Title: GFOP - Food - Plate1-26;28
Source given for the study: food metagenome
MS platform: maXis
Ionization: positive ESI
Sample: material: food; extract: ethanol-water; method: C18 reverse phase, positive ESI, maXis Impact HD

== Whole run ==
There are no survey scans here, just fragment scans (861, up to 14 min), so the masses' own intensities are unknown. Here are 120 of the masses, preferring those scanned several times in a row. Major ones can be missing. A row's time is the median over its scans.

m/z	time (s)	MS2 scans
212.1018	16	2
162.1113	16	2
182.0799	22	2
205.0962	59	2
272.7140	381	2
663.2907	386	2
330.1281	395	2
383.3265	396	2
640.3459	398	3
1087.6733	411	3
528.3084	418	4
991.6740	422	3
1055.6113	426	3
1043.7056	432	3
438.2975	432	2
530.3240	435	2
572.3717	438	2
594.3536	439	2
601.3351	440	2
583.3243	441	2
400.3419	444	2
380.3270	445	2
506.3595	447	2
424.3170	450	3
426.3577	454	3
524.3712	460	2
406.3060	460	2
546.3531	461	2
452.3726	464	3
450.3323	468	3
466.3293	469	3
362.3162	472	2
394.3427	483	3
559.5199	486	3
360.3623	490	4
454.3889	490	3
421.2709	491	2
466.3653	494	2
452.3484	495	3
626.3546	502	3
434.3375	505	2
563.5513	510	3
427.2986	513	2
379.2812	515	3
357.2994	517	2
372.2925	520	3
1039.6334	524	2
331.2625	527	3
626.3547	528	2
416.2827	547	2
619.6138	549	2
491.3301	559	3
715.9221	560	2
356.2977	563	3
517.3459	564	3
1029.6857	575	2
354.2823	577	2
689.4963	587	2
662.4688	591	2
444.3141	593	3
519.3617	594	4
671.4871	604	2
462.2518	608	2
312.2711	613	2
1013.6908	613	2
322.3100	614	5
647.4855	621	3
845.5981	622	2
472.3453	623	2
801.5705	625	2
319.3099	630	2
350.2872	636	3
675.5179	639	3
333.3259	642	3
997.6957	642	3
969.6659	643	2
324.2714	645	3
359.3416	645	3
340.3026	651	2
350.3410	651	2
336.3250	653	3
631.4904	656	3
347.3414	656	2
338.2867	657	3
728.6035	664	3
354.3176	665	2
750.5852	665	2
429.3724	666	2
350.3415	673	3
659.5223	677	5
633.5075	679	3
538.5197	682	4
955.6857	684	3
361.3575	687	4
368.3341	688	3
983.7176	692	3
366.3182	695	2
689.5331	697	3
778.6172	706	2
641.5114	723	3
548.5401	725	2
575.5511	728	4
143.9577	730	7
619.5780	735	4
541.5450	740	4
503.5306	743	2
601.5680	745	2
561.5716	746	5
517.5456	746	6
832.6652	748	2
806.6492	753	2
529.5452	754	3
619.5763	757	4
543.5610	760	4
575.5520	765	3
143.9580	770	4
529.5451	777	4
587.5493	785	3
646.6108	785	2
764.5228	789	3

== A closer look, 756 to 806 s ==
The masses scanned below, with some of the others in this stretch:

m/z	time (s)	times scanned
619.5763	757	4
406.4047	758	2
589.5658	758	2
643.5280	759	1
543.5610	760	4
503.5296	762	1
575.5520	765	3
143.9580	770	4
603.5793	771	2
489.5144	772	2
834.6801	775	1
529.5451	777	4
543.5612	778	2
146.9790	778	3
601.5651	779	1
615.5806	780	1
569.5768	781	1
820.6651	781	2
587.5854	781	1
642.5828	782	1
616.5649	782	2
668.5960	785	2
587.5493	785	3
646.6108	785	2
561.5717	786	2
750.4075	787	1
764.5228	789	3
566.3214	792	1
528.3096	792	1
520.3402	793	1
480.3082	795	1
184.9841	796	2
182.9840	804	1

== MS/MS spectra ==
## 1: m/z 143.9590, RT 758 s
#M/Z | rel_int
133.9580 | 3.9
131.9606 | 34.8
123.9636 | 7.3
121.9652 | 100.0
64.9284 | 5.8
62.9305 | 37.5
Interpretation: Likely inorganic or metal-containing ion. Confidence 0.80.

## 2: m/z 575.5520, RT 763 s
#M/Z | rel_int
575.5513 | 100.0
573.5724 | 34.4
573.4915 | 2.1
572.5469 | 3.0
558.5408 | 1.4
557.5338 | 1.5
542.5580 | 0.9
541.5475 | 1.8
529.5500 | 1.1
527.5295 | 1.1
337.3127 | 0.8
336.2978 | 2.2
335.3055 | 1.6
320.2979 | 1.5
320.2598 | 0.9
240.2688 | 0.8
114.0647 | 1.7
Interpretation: Likely inorganic or metal-containing ion. Confidence 0.80.

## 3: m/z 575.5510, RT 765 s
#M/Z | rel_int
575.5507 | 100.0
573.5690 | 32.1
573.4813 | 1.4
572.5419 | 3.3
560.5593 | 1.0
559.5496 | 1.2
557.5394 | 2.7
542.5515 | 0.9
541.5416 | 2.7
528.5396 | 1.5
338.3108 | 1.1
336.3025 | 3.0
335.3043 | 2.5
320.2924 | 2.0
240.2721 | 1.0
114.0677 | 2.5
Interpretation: Likely inorganic or metal-containing ion. Confidence 0.80.

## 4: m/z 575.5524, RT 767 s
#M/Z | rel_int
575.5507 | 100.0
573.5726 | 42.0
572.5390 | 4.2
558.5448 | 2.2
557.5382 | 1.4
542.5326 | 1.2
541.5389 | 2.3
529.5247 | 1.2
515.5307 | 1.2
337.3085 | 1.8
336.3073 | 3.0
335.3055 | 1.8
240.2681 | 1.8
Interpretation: Likely inorganic or metal-containing ion. Confidence 0.80.

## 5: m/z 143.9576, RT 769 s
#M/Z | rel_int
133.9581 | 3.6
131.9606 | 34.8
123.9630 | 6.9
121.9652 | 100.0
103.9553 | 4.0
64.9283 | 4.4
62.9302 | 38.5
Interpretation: Likely inorganic or metal-containing ion. Confidence 0.80.

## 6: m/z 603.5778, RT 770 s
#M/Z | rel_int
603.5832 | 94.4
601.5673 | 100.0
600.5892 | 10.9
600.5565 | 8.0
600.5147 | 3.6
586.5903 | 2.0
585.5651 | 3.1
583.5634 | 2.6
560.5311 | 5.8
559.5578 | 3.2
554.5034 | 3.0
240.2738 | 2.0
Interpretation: Likely inorganic or metal-containing ion. Confidence 0.80.

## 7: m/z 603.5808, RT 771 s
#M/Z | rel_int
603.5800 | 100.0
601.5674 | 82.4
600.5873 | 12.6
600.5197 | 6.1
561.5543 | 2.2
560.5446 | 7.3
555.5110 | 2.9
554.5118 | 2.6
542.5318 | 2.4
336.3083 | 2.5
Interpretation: Likely inorganic or metal-containing ion. Confidence 0.65.

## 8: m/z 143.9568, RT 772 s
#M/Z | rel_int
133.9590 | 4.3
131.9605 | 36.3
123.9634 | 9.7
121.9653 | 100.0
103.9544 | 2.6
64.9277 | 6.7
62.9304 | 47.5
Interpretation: Likely inorganic or metal-containing ion. Confidence 0.80.

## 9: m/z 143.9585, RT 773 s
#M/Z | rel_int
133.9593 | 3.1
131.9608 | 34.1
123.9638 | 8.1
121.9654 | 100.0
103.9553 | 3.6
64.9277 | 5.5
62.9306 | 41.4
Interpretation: Likely inorganic or metal-containing ion. Confidence 0.80.

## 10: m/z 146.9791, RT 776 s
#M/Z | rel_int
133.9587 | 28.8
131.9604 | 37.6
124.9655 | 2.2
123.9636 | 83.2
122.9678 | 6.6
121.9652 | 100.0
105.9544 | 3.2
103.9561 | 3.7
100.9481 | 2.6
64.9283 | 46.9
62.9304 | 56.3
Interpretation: Likely inorganic or metal-containing ion. Confidence 0.80.

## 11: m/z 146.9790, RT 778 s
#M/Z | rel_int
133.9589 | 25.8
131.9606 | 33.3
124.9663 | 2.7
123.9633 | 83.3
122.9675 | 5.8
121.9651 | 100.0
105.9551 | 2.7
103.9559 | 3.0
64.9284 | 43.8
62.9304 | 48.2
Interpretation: Likely inorganic or metal-containing ion. Confidence 0.80.

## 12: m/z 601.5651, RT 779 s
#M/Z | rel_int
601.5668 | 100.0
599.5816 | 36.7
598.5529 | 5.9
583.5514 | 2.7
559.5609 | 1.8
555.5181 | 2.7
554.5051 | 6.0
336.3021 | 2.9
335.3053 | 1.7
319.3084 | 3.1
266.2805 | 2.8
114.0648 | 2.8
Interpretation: Likely inorganic or metal-containing ion. Confidence 0.65.

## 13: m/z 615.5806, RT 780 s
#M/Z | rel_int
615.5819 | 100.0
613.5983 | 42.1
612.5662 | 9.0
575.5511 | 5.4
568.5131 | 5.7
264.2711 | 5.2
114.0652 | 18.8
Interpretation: Likely inorganic or metal-containing ion. Confidence 0.65.

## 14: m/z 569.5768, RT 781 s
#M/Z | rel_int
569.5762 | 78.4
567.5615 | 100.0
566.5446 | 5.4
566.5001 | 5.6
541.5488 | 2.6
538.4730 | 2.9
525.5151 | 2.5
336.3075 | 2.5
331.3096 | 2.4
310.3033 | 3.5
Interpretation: Likely inorganic or metal-containing ion. Confidence 0.65.

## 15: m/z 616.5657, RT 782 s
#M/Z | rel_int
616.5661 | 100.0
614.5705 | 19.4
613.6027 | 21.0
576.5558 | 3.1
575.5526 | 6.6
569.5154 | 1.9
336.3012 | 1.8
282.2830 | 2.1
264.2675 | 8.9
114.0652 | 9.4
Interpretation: Ion formula probably C40H74NO3+.

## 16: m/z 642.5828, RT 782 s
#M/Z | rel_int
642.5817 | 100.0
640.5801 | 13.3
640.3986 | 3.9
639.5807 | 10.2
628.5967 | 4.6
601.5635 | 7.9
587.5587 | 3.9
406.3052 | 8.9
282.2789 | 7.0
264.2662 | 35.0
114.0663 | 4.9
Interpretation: Ion formula probably C42H76NO3+. Confidence 0.59.
Annotated peaks:
  264.2662 C18H34N+
  282.2789 C18H36NO+
  587.5587 C39H73NO2+•

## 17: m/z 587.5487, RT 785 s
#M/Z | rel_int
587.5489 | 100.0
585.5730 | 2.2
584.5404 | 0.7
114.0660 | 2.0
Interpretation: Likely inorganic or metal-containing ion. Confidence 0.80.

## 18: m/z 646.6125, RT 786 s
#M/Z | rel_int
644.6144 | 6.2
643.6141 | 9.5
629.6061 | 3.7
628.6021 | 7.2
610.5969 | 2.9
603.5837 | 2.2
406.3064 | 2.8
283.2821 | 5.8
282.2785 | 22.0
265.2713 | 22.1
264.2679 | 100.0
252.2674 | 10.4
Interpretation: Cer 18:1;O2/24:2, C42H79NO3, [M+H]+; ceramide by its class-specific fragments. Double-bond positions are not determined.
Annotated peaks:
  252.2674 C17H34N+
  264.2679 C18H34N+
  282.2785 C18H36NO+
  628.6021 C42H78NO2+ loss of H2O

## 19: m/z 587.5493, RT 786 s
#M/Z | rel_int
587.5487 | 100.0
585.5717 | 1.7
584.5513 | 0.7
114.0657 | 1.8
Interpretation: Likely inorganic or metal-containing ion. Confidence 0.80.

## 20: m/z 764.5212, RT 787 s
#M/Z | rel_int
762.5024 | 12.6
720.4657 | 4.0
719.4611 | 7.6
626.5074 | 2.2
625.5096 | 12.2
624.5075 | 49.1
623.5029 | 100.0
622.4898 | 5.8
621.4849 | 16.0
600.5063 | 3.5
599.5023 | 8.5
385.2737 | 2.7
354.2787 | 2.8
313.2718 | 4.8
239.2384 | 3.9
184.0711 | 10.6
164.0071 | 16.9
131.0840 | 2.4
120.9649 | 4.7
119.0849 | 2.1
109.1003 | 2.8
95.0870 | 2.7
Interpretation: Composition C43H75NO8P+; not identified further. Confidence 0.99.
Annotated peaks:
  313.2718 C19H37O3+
  623.5029 C41H67O4+ loss of C2H8NO4P
  719.4611 C41H68O8P+ loss of C2H7N

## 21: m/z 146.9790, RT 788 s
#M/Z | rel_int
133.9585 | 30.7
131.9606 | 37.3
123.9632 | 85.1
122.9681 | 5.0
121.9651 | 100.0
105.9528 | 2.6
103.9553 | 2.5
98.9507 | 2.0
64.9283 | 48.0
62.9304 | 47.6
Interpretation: Likely inorganic or metal-containing ion. Confidence 0.80.

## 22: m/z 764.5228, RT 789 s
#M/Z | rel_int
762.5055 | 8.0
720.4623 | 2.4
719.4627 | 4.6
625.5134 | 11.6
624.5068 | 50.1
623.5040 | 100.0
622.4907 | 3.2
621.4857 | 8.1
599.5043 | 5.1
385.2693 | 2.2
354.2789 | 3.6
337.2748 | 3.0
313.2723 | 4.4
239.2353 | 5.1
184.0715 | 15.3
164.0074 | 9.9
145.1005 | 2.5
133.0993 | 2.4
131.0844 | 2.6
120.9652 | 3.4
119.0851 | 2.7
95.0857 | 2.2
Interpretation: Composition C43H75NO8P+; not identified further.

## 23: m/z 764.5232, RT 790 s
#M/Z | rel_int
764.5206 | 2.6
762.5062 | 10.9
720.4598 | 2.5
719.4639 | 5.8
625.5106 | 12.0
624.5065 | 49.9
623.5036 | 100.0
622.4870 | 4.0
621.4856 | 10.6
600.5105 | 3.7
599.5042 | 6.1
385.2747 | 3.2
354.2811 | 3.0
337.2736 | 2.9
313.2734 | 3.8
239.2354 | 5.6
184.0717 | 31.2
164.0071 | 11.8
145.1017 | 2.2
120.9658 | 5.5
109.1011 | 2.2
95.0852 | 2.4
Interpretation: Composition C43H75NO8P+; not identified further.

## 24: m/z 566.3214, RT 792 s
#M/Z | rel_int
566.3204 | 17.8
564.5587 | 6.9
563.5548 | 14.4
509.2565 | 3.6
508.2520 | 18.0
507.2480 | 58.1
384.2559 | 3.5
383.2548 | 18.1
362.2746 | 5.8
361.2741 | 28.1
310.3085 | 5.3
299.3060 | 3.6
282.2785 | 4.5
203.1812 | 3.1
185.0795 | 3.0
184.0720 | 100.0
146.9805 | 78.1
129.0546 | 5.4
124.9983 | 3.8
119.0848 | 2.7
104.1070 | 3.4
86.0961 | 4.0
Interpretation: Composition C28H50NNaO7P+; not identified further. Confidence 0.94. Class: Glycerophospholipids.
Annotated peaks:
  129.0546 C6H9O3+
  146.9805 C2H5NaO4P+
  282.2785 C18H36NO+
  310.3085 C20H40NO+
  361.2741 C26H35N+•
  566.3204 C28H50NNaO7P+ precursor

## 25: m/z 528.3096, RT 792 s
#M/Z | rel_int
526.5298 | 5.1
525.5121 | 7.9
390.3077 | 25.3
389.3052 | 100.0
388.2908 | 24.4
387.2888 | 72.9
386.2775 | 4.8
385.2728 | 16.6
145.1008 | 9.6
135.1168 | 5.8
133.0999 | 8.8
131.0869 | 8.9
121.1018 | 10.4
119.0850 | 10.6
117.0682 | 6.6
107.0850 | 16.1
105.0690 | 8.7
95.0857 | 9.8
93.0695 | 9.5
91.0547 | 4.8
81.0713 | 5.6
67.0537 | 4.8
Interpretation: Lipid: LPE 22:5 (C27H46NO7P, [M+H]+).
Annotated peaks:
  67.0537 C5H7+
  93.0695 C7H9+
  95.0857 C7H11+
  105.0690 C8H9+
  107.0850 C8H11+
  119.0850 C9H11+
  133.0999 C10H13+
  135.1168 C10H15+
  145.1008 C11H13+
  385.2728 C25H37O3+
  387.2888 C25H39O3+ loss of C2H8NO4P

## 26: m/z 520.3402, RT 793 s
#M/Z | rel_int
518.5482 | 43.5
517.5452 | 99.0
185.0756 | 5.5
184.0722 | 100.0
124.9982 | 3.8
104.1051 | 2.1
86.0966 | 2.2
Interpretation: lysophosphatidylcholine; LPC 18:2; C26H50NO7P; [M+H]+.
Annotated peaks:
  184.0722 C5H15NO4P+

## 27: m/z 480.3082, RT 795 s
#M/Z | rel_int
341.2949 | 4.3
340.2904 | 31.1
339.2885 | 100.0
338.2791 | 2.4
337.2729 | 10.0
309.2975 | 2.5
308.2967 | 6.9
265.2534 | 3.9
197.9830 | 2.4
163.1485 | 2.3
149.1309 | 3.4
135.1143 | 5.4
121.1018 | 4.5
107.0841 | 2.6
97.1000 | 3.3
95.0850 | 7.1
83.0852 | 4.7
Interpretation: LPE 18:1, C23H46NO7P, [M+H]+; lysophosphatidylethanolamine by its class-specific fragments.
Annotated peaks:
  83.0852 C6H11+
  95.0850 C7H11+
  337.2729 C21H37O3+
  339.2885 C21H39O3+ loss of C2H8NO4P

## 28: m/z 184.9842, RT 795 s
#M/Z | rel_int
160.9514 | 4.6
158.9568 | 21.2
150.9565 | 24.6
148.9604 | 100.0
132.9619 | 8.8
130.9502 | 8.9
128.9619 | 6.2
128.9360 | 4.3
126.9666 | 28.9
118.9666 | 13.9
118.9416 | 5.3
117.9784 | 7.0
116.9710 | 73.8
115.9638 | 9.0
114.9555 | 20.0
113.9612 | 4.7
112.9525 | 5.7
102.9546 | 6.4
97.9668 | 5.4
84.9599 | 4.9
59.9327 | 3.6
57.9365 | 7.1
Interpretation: Likely inorganic or metal-containing ion. Confidence 0.80.

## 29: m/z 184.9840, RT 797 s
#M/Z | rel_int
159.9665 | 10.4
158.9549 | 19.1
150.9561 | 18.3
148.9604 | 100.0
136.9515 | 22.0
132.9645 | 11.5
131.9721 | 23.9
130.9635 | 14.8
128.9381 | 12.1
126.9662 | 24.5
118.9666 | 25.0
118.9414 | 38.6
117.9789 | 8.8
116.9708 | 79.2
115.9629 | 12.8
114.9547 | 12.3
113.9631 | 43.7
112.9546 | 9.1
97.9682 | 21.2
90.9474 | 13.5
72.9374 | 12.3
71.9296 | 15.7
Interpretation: Likely inorganic or metal-containing ion. Confidence 0.80.

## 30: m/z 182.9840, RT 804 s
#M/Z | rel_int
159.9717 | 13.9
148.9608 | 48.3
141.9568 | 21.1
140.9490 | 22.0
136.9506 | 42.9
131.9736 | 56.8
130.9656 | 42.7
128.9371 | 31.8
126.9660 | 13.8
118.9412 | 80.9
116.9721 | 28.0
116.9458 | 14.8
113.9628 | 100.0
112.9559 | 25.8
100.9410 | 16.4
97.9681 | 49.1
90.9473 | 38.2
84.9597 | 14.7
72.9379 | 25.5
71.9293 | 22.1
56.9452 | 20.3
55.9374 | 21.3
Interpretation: Likely inorganic or metal-containing ion. Confidence 0.80.

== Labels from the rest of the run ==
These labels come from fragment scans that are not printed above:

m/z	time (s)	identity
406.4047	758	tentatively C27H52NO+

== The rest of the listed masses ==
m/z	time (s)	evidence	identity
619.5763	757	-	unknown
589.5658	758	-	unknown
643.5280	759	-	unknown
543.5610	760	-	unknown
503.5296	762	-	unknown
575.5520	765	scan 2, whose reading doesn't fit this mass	unknown
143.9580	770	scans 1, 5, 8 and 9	probably an inorganic or metal-containing ion
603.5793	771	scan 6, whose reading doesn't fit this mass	unknown
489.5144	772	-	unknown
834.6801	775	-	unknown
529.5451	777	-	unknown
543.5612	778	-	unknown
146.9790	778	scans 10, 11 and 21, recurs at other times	probably an inorganic or metal-containing ion (perhaps background, or a peak's tail)
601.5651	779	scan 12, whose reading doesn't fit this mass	unknown
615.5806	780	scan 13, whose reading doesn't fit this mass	unknown
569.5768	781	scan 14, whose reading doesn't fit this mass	unknown
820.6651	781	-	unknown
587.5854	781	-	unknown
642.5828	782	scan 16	tentatively C42H76NO3+
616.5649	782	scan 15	tentatively C40H74NO3+
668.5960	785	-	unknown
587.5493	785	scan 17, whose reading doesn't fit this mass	unknown
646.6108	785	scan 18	Cer 18:1;O2/24:2, C42H79NO3 [M+H]+
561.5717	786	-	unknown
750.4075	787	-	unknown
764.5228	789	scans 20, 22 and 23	C43H75NO8P+
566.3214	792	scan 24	C28H50NNaO7P+
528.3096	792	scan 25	LPE 22:5, C27H46NO7P [M+H]+
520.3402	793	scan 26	LPC 18:2, C26H50NO7P [M+H]+
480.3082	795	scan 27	LPE 18:1, C23H46NO7P [M+H]+
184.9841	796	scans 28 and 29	probably an inorganic or metal-containing ion
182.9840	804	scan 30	probably an inorganic or metal-containing ion